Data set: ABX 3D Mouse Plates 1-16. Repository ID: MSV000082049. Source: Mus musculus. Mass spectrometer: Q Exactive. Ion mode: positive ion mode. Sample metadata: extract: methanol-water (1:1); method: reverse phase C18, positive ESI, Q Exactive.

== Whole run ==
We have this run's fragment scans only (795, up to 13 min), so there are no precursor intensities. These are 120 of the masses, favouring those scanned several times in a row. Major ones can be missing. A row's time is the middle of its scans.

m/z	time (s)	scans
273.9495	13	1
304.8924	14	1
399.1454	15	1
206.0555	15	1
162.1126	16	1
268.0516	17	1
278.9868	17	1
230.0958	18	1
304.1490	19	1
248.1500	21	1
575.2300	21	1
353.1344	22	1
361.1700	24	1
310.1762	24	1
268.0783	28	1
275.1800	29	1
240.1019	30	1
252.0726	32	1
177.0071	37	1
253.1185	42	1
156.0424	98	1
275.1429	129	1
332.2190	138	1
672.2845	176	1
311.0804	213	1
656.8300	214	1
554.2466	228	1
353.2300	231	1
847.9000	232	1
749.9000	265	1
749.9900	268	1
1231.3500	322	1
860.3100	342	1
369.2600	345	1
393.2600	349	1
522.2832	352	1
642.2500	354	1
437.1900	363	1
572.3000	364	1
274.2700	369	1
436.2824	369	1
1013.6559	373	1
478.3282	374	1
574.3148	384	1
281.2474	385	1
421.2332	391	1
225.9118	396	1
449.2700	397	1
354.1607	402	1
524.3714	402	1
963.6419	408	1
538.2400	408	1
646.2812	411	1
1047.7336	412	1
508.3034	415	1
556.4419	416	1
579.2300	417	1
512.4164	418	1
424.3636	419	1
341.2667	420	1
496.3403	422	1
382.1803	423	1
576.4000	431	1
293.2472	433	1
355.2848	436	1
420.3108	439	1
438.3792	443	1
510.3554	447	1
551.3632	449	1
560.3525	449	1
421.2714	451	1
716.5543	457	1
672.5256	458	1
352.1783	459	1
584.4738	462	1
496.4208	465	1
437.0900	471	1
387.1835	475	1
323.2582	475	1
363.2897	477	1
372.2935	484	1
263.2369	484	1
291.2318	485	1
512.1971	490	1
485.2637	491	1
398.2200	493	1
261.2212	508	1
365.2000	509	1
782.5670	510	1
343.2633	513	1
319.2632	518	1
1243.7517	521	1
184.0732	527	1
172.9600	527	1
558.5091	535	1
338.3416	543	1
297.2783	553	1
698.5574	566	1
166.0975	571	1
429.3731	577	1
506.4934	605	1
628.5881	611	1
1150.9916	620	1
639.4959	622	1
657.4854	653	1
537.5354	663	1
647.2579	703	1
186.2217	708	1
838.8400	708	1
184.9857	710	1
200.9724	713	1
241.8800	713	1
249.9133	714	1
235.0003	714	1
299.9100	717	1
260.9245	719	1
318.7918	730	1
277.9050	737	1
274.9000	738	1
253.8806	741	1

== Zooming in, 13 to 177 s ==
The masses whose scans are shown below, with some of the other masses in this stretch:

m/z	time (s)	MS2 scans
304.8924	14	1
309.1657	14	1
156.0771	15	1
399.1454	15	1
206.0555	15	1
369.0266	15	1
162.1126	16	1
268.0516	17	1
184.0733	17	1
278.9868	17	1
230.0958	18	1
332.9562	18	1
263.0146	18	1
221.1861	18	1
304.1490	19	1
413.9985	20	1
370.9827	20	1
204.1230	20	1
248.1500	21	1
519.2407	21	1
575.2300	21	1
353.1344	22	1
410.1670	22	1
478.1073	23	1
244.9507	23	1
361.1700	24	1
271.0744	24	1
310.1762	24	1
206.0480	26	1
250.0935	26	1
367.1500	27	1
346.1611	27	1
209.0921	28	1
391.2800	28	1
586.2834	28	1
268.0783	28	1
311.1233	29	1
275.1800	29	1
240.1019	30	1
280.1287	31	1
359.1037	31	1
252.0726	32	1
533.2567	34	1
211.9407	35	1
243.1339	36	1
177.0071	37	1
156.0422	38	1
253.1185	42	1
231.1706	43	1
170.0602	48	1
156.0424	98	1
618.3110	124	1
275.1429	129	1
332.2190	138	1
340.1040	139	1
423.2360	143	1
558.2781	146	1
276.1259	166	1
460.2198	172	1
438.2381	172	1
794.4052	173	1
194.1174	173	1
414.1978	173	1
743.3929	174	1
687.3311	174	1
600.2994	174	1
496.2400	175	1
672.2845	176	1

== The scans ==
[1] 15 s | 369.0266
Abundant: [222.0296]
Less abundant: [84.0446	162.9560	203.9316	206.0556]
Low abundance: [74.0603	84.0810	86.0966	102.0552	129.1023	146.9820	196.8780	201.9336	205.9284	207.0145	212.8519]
Fragments with one fitting formula: 129.1023 C6H13N2O+, 102.0552 C4H8NO2+, 86.0966 C5H12N+, 84.0810 C5H10N+, 84.0446 C4H6NO+. No formula scored well. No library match.

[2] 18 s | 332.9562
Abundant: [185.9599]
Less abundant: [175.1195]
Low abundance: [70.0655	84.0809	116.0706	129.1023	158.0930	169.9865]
Likely inorganic or metal-containing ion. A better scan would help confirm this. Confidence 0.78.

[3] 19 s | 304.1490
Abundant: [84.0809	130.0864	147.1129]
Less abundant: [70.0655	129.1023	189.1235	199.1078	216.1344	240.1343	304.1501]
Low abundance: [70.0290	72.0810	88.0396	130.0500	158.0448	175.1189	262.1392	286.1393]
Likely formula C12H21N3O6 ([M+H]+, ion C12H22N3O6+). Confidence 0.72.
Fragment ions: 304.1501 C12H22N3O6+ precursor; 286.1393 C12H20N3O5+ (H2O lost); 262.1392 C10H20N3O5+ (C2H2O lost); 240.1343 C11H18N3O3+ (CH2O2 + H2O lost); 216.1344 C9H18N3O3+ (C3H4O3 lost); 199.1078 C9H15N2O3+; 189.1235 C8H17N2O3+; 147.1129 C6H15N2O2+; 130.0864 C6H12NO2+; 130.0500 C5H8NO3+; 129.1023 C6H13N2O+; 88.0396 C3H6NO2+; 84.0809 C5H10N+; 72.0810 C4H10N+; 70.0655 C4H8N+; 70.0290 C3H4NO+

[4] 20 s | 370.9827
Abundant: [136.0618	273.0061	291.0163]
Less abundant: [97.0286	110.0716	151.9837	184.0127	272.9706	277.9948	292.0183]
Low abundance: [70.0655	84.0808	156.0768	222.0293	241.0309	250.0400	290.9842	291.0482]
Precursor loses HPO3 to 291.0163, H3PO4 to 273.0061. Fragments with one fitting formula: 136.0618 C5H6N5+, 110.0716 C5H8N3+, 97.0286 C5H5O2+. No formula scored well. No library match.

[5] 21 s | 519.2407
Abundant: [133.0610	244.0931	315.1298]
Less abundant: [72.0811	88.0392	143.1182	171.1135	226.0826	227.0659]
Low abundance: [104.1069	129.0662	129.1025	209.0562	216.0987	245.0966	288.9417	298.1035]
Likely formula C20H34N6O10 ([M+H]+, ion C20H35N6O10+). Confidence 0.99. Likely class: Carboxylic acids and derivatives.
Possible structures for C20H34N6O10 [M+H]+ (probability): CC(NC(=O)C(CCC(N)=O)NC(=O)C(N)CC(=O)O)C(=O)NC(C(=O)NC(CO)C(=O)O)C(C)C (in silico): 0.20; none of these: 0.80
Fragment ions: 298.1035 C12H16N3O6+; 244.0931 C9H14N3O5+; 227.0659 C9H11N2O5+; 226.0826 C9H12N3O4+; 216.0987 C8H14N3O4+; 209.0562 C9H9N2O4+; 171.1135 C8H15N2O2+; 143.1182 C7H15N2O+; 133.0610 C4H9N2O3+; 129.0662 C5H9N2O2+; 88.0392 C3H6NO2+; 72.0811 C4H10N+

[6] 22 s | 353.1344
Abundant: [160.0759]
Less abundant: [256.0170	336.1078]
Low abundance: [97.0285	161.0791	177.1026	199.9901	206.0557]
Ion formula C16H21N2O7+; adduct and structure open. Confidence 1.00.
Fragment ions: 336.1078 C16H18NO7+ (NH3 lost); 177.1026 C10H13N2O+; 160.0759 C10H10NO+

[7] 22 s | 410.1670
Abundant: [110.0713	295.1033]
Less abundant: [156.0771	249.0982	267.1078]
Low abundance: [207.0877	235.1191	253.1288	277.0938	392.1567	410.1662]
Likely formula C17H23N5O7 ([M+H]+, ion C17H24N5O7+). Confidence 1.00. Likely class: Polypeptides.
Possible structures for C17H23N5O7 [M+H]+ (probability): CC(=O)NC(CC(=O)O)C(=O)NC(Cc1cnc[nH]1)C(=O)N1CCCC1C(=O)O (in silico): 0.22; none of these: 0.78
Fragment ions: 410.1662 C17H24N5O7+ precursor; 392.1567 C17H22N5O6+ (H2O lost); 295.1033 C12H15N4O5+; 277.0938 C12H13N4O4+; 249.0982 C11H13N4O3+; 235.1191 C11H15N4O2+; 207.0877 C9H11N4O2+; 156.0771 C6H10N3O2+; 110.0713 C5H8N3+

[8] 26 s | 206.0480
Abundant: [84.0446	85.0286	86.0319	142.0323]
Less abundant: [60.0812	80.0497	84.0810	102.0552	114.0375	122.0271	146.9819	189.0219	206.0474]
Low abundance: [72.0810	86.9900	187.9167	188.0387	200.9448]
Ion formula C7H12NO4S+; adduct and structure open. Confidence 0.99. Likely class: Carboxylic acids and derivatives.
Possible structures for C7H11NO4S [M+H]+ (probability): 4-[[(1R)-1-carboxy-2-sulfanylethyl]amino]but-2-enoic acid, O=C(O)C=CCNC(CS)C(=O)O: 0.19; O=C(O)CCC1NC(C(=O)O)CS1 (in silico): 0.08; 4-[(2R)-2-amino-2-carboxyethyl]sulfanylbut-2-enoic acid, NC(CSCC=CC(=O)O)C(=O)O: 0.04; NC(CSC1COC(=O)C1)C(=O)O (in silico): 0.03; none of these: 0.66
Fragment ions: 206.0474 C7H12NO4S+ precursor; 189.0219 C7H9O4S+ (NH3 lost); 188.0387 C7H10NO3S+ (H2O lost); 142.0323 C6H8NOS+ (CH2O2 + H2O lost); 122.0271 C3H8NO2S+ (C4H4O2 lost); 114.0375 C5H8NS+ (C2H4O4 lost); 102.0552 C4H8NO2+; 86.9900 C3H3OS+; 85.0286 C4H5O2+; 84.0810 C5H10N+; 84.0446 C4H6NO+; 80.0497 C5H6N+; 72.0810 C4H10N+; 60.0812 C3H10N+

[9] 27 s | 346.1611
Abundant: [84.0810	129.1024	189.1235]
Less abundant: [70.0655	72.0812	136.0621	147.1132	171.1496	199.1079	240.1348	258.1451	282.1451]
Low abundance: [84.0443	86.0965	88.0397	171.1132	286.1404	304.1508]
Likely formula C14H23N3O7 ([M+H]+, ion C14H24N3O7+). Confidence 0.99.
Possible structures for C14H23N3O7 [M+H]+ (probability): CC(=O)NCCCCC(NC(=O)C(CC(=O)O)NC(C)=O)C(=O)O (in silico): 0.11; CC(=O)NC(CCCCNC(=O)CC(NC(C)=O)C(=O)O)C(=O)O (in silico): 0.03; none of these: 0.86
Fragment ions: 304.1508 C12H22N3O6+ (C2H2O lost); 286.1404 C12H20N3O5+ (C2H4O2 lost); 282.1451 C13H20N3O4+ (CH2O2 + H2O lost); 258.1451 C11H20N3O4+ (C3H4O3 lost); 240.1348 C11H18N3O3+; 199.1079 C9H15N2O3+; 189.1235 C8H17N2O3+; 171.1496 C9H19N2O+; 171.1132 C8H15N2O2+; 147.1132 C6H15N2O2+; 129.1024 C6H13N2O+; 88.0397 C3H6NO2+; 86.0965 C5H12N+; 84.0810 C5H10N+; 84.0443 C4H6NO+; 72.0812 C4H10N+; 70.0655 C4H8N+

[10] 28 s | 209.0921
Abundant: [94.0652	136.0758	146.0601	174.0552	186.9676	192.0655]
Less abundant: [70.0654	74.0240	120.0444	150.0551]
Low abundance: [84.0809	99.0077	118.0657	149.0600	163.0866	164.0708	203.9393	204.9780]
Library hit: Kynurenine; C10H12N2O3; [M+H]+; c1(N)ccccc1C(=O)CC(N)C(=O)O. Class: Organic oxygen compounds / Organooxygen compounds.
Fragment ions: 192.0655 C10H10NO3+ (NH3 lost); 174.0552 C10H8NO2+ (H2O + NH3 lost); 164.0708 C9H10NO2+ (CH3NO lost); 163.0866 C9H11N2O+ (CH2O2 lost); 150.0551 C8H8NO2+ (C2H5NO lost); 146.0601 C9H8NO+ (CH5NO2 lost); 136.0758 C8H10NO+ (*CC(=O)c1ccccc1N); 120.0444 C7H6NO+ (*C(=O)c1ccccc1N); 118.0657 C8H8N+ (C2H5NO3 lost); 99.0077 C4H3O3+; 94.0652 C6H8N+ (*c1ccccc1N); 74.0240 C2H4NO2+

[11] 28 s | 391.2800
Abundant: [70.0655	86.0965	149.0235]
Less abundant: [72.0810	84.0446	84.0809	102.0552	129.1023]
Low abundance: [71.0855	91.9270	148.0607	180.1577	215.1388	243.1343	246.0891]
Fragments with one fitting formula: 148.0607 C5H10NO4+, 129.1023 C6H13N2O+, 102.0552 C4H8NO2+, 86.0965 C5H12N+, 84.0809 C5H10N+, 84.0446 C4H6NO+, 72.0810 C4H10N+, 71.0855 C5H11+, 70.0655 C4H8N+. No formula scored well. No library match.

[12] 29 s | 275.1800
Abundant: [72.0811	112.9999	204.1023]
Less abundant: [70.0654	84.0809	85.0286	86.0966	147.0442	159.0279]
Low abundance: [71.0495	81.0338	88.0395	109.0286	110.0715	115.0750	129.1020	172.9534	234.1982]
Fragments with one fitting formula: 88.0395 C3H6NO2+, 86.0966 C5H12N+, 85.0286 C4H5O2+, 84.0809 C5H10N+, 72.0811 C4H10N+, 71.0495 C4H7O+, 70.0654 C4H8N+. No formula scored well. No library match.

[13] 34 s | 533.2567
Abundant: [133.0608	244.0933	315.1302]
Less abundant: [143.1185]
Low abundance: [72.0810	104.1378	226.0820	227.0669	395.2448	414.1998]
Likely formula C21H36N6O10 ([M+H]+, ion C21H37N6O10+). Confidence 0.99. Likely class: Carboxylic acids and derivatives.
Possible structures for C21H36N6O10 [M+H]+ (probability): CC(NC(=O)C(CCC(N)=O)NC(=O)C(N)CC(=O)O)C(=O)NC(C(=O)NC(C(=O)O)C(C)O)C(C)C (in silico): 0.14; none of these: 0.86
Fragment ions: 414.1998 C17H28N5O7+; 244.0933 C9H14N3O5+; 226.0820 C9H12N3O4+; 143.1185 C7H15N2O+; 133.0608 C4H9N2O3+; 72.0810 C4H10N+

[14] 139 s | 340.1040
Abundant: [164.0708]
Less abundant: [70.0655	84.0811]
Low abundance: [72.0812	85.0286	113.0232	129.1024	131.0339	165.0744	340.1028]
Likely formula C15H17NO8 ([M+H]+, ion C15H18NO8+). Confidence 0.94. Likely class: Organooxygen compounds.
Possible structures for C15H17NO8 [M+H]+ (probability): O=C1CCc2cc(OC3OC(C(=O)O)C(O)C(O)C3O)ccc2N1: 0.29; C=CC(=O)Nc1ccc(OC2OC(C(=O)O)C(O)C(O)C2O)cc1: 0.04; 5-Hydroxy-6-methoxyindole glucuronide, COc1cc2[nH]ccc2cc1OC1OC(C(=O)O)C(O)C(O)C1O: 0.04; none of these: 0.63
Fragment ions: 340.1028 C15H18NO8+ precursor; 164.0708 C9H10NO2+; 131.0339 C5H7O4+; 85.0286 C4H5O2+; 84.0811 C5H10N+; 72.0812 C4H10N+; 70.0655 C4H8N+

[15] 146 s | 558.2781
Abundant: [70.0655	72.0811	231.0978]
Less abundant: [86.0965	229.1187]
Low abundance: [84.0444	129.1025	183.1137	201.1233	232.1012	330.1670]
Likely formula C24H39N5O10 ([M+H]+, ion C24H40N5O10+). Confidence 0.99.
Fragment ions: 330.1670 C14H24N3O6+; 231.0978 C9H15N2O5+; 229.1187 C10H17N2O4+; 201.1233 C9H17N2O3+; 129.1025 C6H13N2O+; 86.0965 C5H12N+; 72.0811 C4H10N+; 70.0655 C4H8N+

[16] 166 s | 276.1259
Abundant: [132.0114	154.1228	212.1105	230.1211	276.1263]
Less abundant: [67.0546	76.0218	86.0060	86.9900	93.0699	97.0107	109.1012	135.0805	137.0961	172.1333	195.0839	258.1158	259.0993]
[M+H]+ of C12H21NO4S; best candidate, uncertain: 2-(7-carboxyheptyl)-1,3-thiazolidine-4-carboxylic acid, O=C(O)CCCCCCCC1NC(C(=O)O)CS1. Confidence 0.68. Likely class: Carboxylic acids and derivatives.
Possible structures for C12H21NO4S [M+H]+ (probability): 2-(7-carboxyheptyl)-1,3-thiazolidine-4-carboxylic acid, O=C(O)CCCCCCCC1NC(C(=O)O)CS1: 0.68; none of these: 0.32
Fragment ions: 276.1263 C12H22NO4S+ precursor; 259.0993 C12H19O4S+ (NH3 lost); 258.1158 C12H20NO3S+ (H2O lost); 230.1211 C11H20NO2S+ (CH2O2 lost); 212.1105 C11H18NOS+ (CH2O2 + H2O lost); 195.0839 C11H15OS+; 172.1333 C9H18NO2+; 154.1228 C9H16NO+; 137.0961 C9H13O+; 135.0805 C9H11O+; 132.0114 C4H6NO2S+; 109.1012 C8H13+; 97.0107 C5H5S+; 93.0699 C7H9+; 86.9900 C3H3OS+; 86.0060 C3H4NS+; 76.0218 C2H6NS+; 67.0546 C5H7+

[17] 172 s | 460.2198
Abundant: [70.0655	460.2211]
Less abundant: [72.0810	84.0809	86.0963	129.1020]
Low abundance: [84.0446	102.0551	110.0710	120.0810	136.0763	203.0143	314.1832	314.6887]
Likely formula C25H31N3O4 ([M+Na]+, ion C25H31N3NaO4+). Confidence 0.76.
Possible structures for C25H31N3O4 [M+Na]+ (probability): Dicoumaroyl Spermidine, O=C(C=Cc1ccc(O)cc1)NCCCCNCCCNC(=O)C=Cc1ccc(O)cc1: 0.14; O=C1CC(c2ccc(O)cc2)NCCCN(C(=O)C=Cc2ccc(O)cc2)CCCCN1: 0.13; Lunarine, O=C1CCC23C=CC(=O)NCCCCNCCCNC(=O)C=Cc4ccc(c2c4)OC3C1: 0.08; none of these: 0.65
Fragment ions: 460.2211 C25H31N3NaO4+ precursor; 314.1832 C16H25N3NaO2+; 136.0763 C8H10NO+; 129.1020 C6H13N2O+; 120.0810 C8H10N+; 110.0710 C5H8N3+; 102.0551 C4H8NO2+; 86.0963 C5H12N+; 84.0809 C5H10N+; 84.0446 C4H6NO+; 72.0810 C4H10N+; 70.0655 C4H8N+

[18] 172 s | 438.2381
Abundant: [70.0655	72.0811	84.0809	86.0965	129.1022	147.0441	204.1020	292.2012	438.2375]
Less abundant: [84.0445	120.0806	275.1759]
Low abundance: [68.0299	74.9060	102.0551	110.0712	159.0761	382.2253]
Comes out with scan 17, and the two masses fit one molecule, C25H31N3O4, as [M+Na]+ there and [M+H]+ here. [M+H]+ of C25H31N3O4; best candidate, uncertain: Dicoumaroyl Spermidine, O=C(C=Cc1ccc(O)cc1)NCCCCNCCCNC(=O)C=Cc1ccc(O)cc1. Confidence 0.65.
Possible structures for C25H31N3O4 [M+H]+ (probability): Dicoumaroyl Spermidine, O=C(C=Cc1ccc(O)cc1)NCCCCNCCCNC(=O)C=Cc1ccc(O)cc1: 0.65; O=C1CC(c2ccc(O)cc2)NCCCN(C(=O)C=Cc2ccc(O)cc2)CCCCN1: 0.05; NCCCNCCCCN(C(=O)C=Cc1ccc(O)cc1)C(=O)C=Cc1ccc(O)cc1: 0.03; none of these: 0.27
Fragment ions: 438.2375 C25H32N3O4+ precursor; 292.2012 C16H26N3O2+; 275.1759 C16H23N2O2+; 204.1020 C12H14NO2+; 159.0761 C6H11N2O3+; 147.0441 C9H7O2+; 129.1022 C6H13N2O+; 120.0806 C8H10N+; 110.0712 C5H8N3+; 102.0551 C4H8NO2+; 86.0965 C5H12N+; 84.0809 C5H10N+; 84.0445 C4H6NO+; 72.0811 C4H10N+; 70.0655 C4H8N+

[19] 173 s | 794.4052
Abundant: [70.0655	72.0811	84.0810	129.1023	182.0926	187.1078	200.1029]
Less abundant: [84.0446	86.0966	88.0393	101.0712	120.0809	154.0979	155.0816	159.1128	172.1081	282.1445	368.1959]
Likely formula C35H55N9O12 ([M+H]+, ion C35H56N9O12+). Confidence 0.85.
Fragment ions: 282.1445 C13H20N3O4+; 200.1029 C8H14N3O3+; 187.1078 C8H15N2O3+; 182.0926 C8H12N3O2+; 172.1081 C7H14N3O2+; 159.1128 C7H15N2O2+; 155.0816 C7H11N2O2+; 154.0979 C7H12N3O+; 129.1023 C6H13N2O+; 120.0809 C8H10N+; 101.0712 C4H9N2O+; 88.0393 C3H6NO2+; 86.0966 C5H12N+; 84.0810 C5H10N+; 84.0446 C4H6NO+; 72.0811 C4H10N+; 70.0655 C4H8N+

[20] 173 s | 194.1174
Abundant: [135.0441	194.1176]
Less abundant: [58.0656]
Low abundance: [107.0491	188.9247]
[M]+ of C11H16NO2; best candidate, uncertain: (4-carboxyphenyl)methyl-trimethylazanium, C[N+](C)(C)Cc1ccc(C(=O)O)cc1. Confidence 0.57.
Possible structures for C11H16NO2 [M]+ (probability): (4-carboxyphenyl)methyl-trimethylazanium, C[N+](C)(C)Cc1ccc(C(=O)O)cc1: 0.57; (3-carboxyphenyl)methyl-trimethylazanium, C[N+](C)(C)Cc1cccc(C(=O)O)c1: 0.06; none of these: 0.37
Fragment ions: 194.1176 C11H16NO2+ precursor; 135.0441 C8H7O2+ (C3H9N lost); 107.0491 C7H7O+ (C4H9NO lost); 58.0656 C3H8N+

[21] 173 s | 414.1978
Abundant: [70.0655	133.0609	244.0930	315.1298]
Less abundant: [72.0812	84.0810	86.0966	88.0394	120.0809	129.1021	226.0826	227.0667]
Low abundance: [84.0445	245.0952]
Fragments with one fitting formula: 129.1021 C6H13N2O+, 120.0809 C8H10N+, 88.0394 C3H6NO2+, 86.0966 C5H12N+, 84.0810 C5H10N+, 84.0445 C4H6NO+, 72.0812 C4H10N+, 70.0655 C4H8N+. Tentative formulas, best first: C17H28N5O7+ 0.09. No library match.

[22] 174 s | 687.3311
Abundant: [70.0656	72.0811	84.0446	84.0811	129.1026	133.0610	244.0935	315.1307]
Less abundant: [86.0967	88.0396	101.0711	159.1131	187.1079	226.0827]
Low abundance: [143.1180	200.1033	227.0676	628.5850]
Ion formula probably C31H48N6NaO10+. This ion alone may not settle the call. Confidence 0.70.
Fragment ions: 244.0935 C9H14N3O5+; 226.0827 C9H12N3O4+; 200.1033 C8H14N3O3+; 187.1079 C8H15N2O3+; 159.1131 C7H15N2O2+; 143.1180 C7H15N2O+; 133.0610 C4H9N2O3+; 129.1026 C6H13N2O+; 101.0711 C4H9N2O+; 88.0396 C3H6NO2+; 86.0967 C5H12N+; 84.0811 C5H10N+; 84.0446 C4H6NO+; 72.0811 C4H10N+; 70.0656 C4H8N+

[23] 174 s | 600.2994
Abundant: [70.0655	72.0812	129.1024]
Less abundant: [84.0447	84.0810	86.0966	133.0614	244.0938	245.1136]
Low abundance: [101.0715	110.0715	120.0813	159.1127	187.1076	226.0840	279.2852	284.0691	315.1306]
Fragments with one fitting formula: 159.1127 C7H15N2O2+, 129.1024 C6H13N2O+, 120.0813 C8H10N+, 110.0715 C5H8N3+, 101.0715 C4H9N2O+, 86.0966 C5H12N+, 84.0810 C5H10N+, 84.0447 C4H6NO+, 72.0812 C4H10N+, 70.0655 C4H8N+. No formula scored well. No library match.

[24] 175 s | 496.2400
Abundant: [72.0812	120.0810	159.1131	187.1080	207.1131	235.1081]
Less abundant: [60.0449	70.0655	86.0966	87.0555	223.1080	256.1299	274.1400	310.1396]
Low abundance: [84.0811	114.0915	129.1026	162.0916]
Likely formula C22H33N5O8 ([M+H]+, ion C22H34N5O8+). Confidence 0.99. Likely class: Polypeptides.
Possible structures for C22H33N5O8 [M+H]+ (probability): CC(C)C(NC(=O)C(N)CO)C(=O)NC(CO)C(=O)NC(Cc1ccccc1)C(=O)NCC(=O)O (in silico): 0.22; none of these: 0.78
Fragment ions: 310.1396 C14H20N3O5+; 274.1400 C11H20N3O5+; 256.1299 C11H18N3O4+; 235.1081 C12H15N2O3+; 223.1080 C11H15N2O3+; 207.1131 C11H15N2O2+; 187.1080 C8H15N2O3+; 162.0916 C10H12NO+; 159.1131 C7H15N2O2+; 129.1026 C6H13N2O+; 120.0810 C8H10N+; 114.0915 C6H12NO+; 87.0555 C3H7N2O+; 86.0966 C5H12N+; 84.0811 C5H10N+; 72.0812 C4H10N+; 70.0655 C4H8N+; 60.0449 C2H6NO+

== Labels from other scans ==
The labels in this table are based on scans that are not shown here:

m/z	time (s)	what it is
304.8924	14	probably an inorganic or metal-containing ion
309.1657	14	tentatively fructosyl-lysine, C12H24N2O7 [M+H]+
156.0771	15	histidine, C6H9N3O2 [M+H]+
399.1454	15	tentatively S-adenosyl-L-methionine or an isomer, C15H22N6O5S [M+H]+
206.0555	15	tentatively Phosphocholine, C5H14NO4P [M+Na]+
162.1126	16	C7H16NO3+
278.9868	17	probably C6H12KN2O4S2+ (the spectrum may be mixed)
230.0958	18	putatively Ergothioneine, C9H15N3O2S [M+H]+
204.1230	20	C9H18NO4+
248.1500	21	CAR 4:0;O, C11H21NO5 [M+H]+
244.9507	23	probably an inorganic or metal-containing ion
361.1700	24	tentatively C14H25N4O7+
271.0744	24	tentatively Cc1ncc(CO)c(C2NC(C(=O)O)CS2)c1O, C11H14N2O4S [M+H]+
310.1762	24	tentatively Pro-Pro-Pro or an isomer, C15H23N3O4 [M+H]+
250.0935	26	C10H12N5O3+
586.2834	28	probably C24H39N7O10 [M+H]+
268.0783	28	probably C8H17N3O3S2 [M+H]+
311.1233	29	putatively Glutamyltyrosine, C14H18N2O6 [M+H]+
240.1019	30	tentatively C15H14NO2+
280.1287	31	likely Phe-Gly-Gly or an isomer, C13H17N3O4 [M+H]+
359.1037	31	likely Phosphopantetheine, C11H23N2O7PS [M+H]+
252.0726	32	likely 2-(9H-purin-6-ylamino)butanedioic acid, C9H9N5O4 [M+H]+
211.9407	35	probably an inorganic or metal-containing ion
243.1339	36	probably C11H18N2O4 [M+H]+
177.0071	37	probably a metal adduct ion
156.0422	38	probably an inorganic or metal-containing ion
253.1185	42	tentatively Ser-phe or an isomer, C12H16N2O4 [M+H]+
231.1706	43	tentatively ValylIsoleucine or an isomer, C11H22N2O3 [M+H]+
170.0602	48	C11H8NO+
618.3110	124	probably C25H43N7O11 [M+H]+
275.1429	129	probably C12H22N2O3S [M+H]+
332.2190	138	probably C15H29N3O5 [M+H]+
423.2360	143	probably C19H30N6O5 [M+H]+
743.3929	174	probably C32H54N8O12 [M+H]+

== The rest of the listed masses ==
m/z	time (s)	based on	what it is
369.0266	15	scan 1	unassigned
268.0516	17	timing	probably [M+K]+ of the molecule that gives 230.0958 (putatively Ergothioneine)
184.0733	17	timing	probably [M+H]+ of the molecule that gives 206.0555 (tentatively Phosphocholine)
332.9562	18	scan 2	probably an inorganic or metal-containing ion
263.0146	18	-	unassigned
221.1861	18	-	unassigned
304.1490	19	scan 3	probably C12H21N3O6 [M+H]+
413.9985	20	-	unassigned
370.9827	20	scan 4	unassigned
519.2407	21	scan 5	probably C20H34N6O10 [M+H]+
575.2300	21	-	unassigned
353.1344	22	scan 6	C16H21N2O7+
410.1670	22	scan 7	probably C17H23N5O7 [M+H]+
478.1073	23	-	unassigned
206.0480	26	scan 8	C7H12NO4S+
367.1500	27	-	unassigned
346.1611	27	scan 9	probably C14H23N3O7 [M+H]+
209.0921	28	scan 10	putatively Kynurenine, C10H12N2O3 [M+H]+
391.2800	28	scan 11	unassigned
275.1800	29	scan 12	unassigned
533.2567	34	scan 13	probably C21H36N6O10 [M+H]+
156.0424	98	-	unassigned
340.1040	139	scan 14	probably C15H17NO8 [M+H]+
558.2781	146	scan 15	probably C24H39N5O10 [M+H]+
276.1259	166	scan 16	tentatively 2-(7-carboxyheptyl)-1,3-thiazolidine-4-carboxylic acid, C12H21NO4S [M+H]+
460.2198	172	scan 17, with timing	probably [M+Na]+ of the molecule that gives 438.2381 (tentatively Dicoumaroyl Spermidine)
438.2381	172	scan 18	tentatively Dicoumaroyl Spermidine, C25H31N3O4 [M+H]+
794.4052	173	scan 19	probably C35H55N9O12 [M+H]+
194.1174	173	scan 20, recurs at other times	tentatively (4-carboxyphenyl)methyl-trimethylazanium, C11H16NO2 [M]+, usually a lab contaminant (perhaps background, or a peak's tail)
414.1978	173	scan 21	unassigned
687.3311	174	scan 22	tentatively C31H48N6NaO10+
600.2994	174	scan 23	unassigned
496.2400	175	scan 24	probably C22H33N5O8 [M+H]+
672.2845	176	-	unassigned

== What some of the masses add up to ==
- At 15 s, 2 masses probably come from one molecule, tentatively Phosphocholine (C5H14NO4P): 206.0555 [M+Na]+ and 184.0733 [M+H]+.
- At 18 s, 2 masses probably come from one molecule, putatively Ergothioneine (C9H15N3O2S): 230.0958 [M+H]+ and 268.0516 [M+K]+.
- At 172 s, 2 masses probably come from one molecule, tentatively Dicoumaroyl Spermidine (C25H31N3O4): 438.2381 [M+H]+ and 460.2198 [M+Na]+.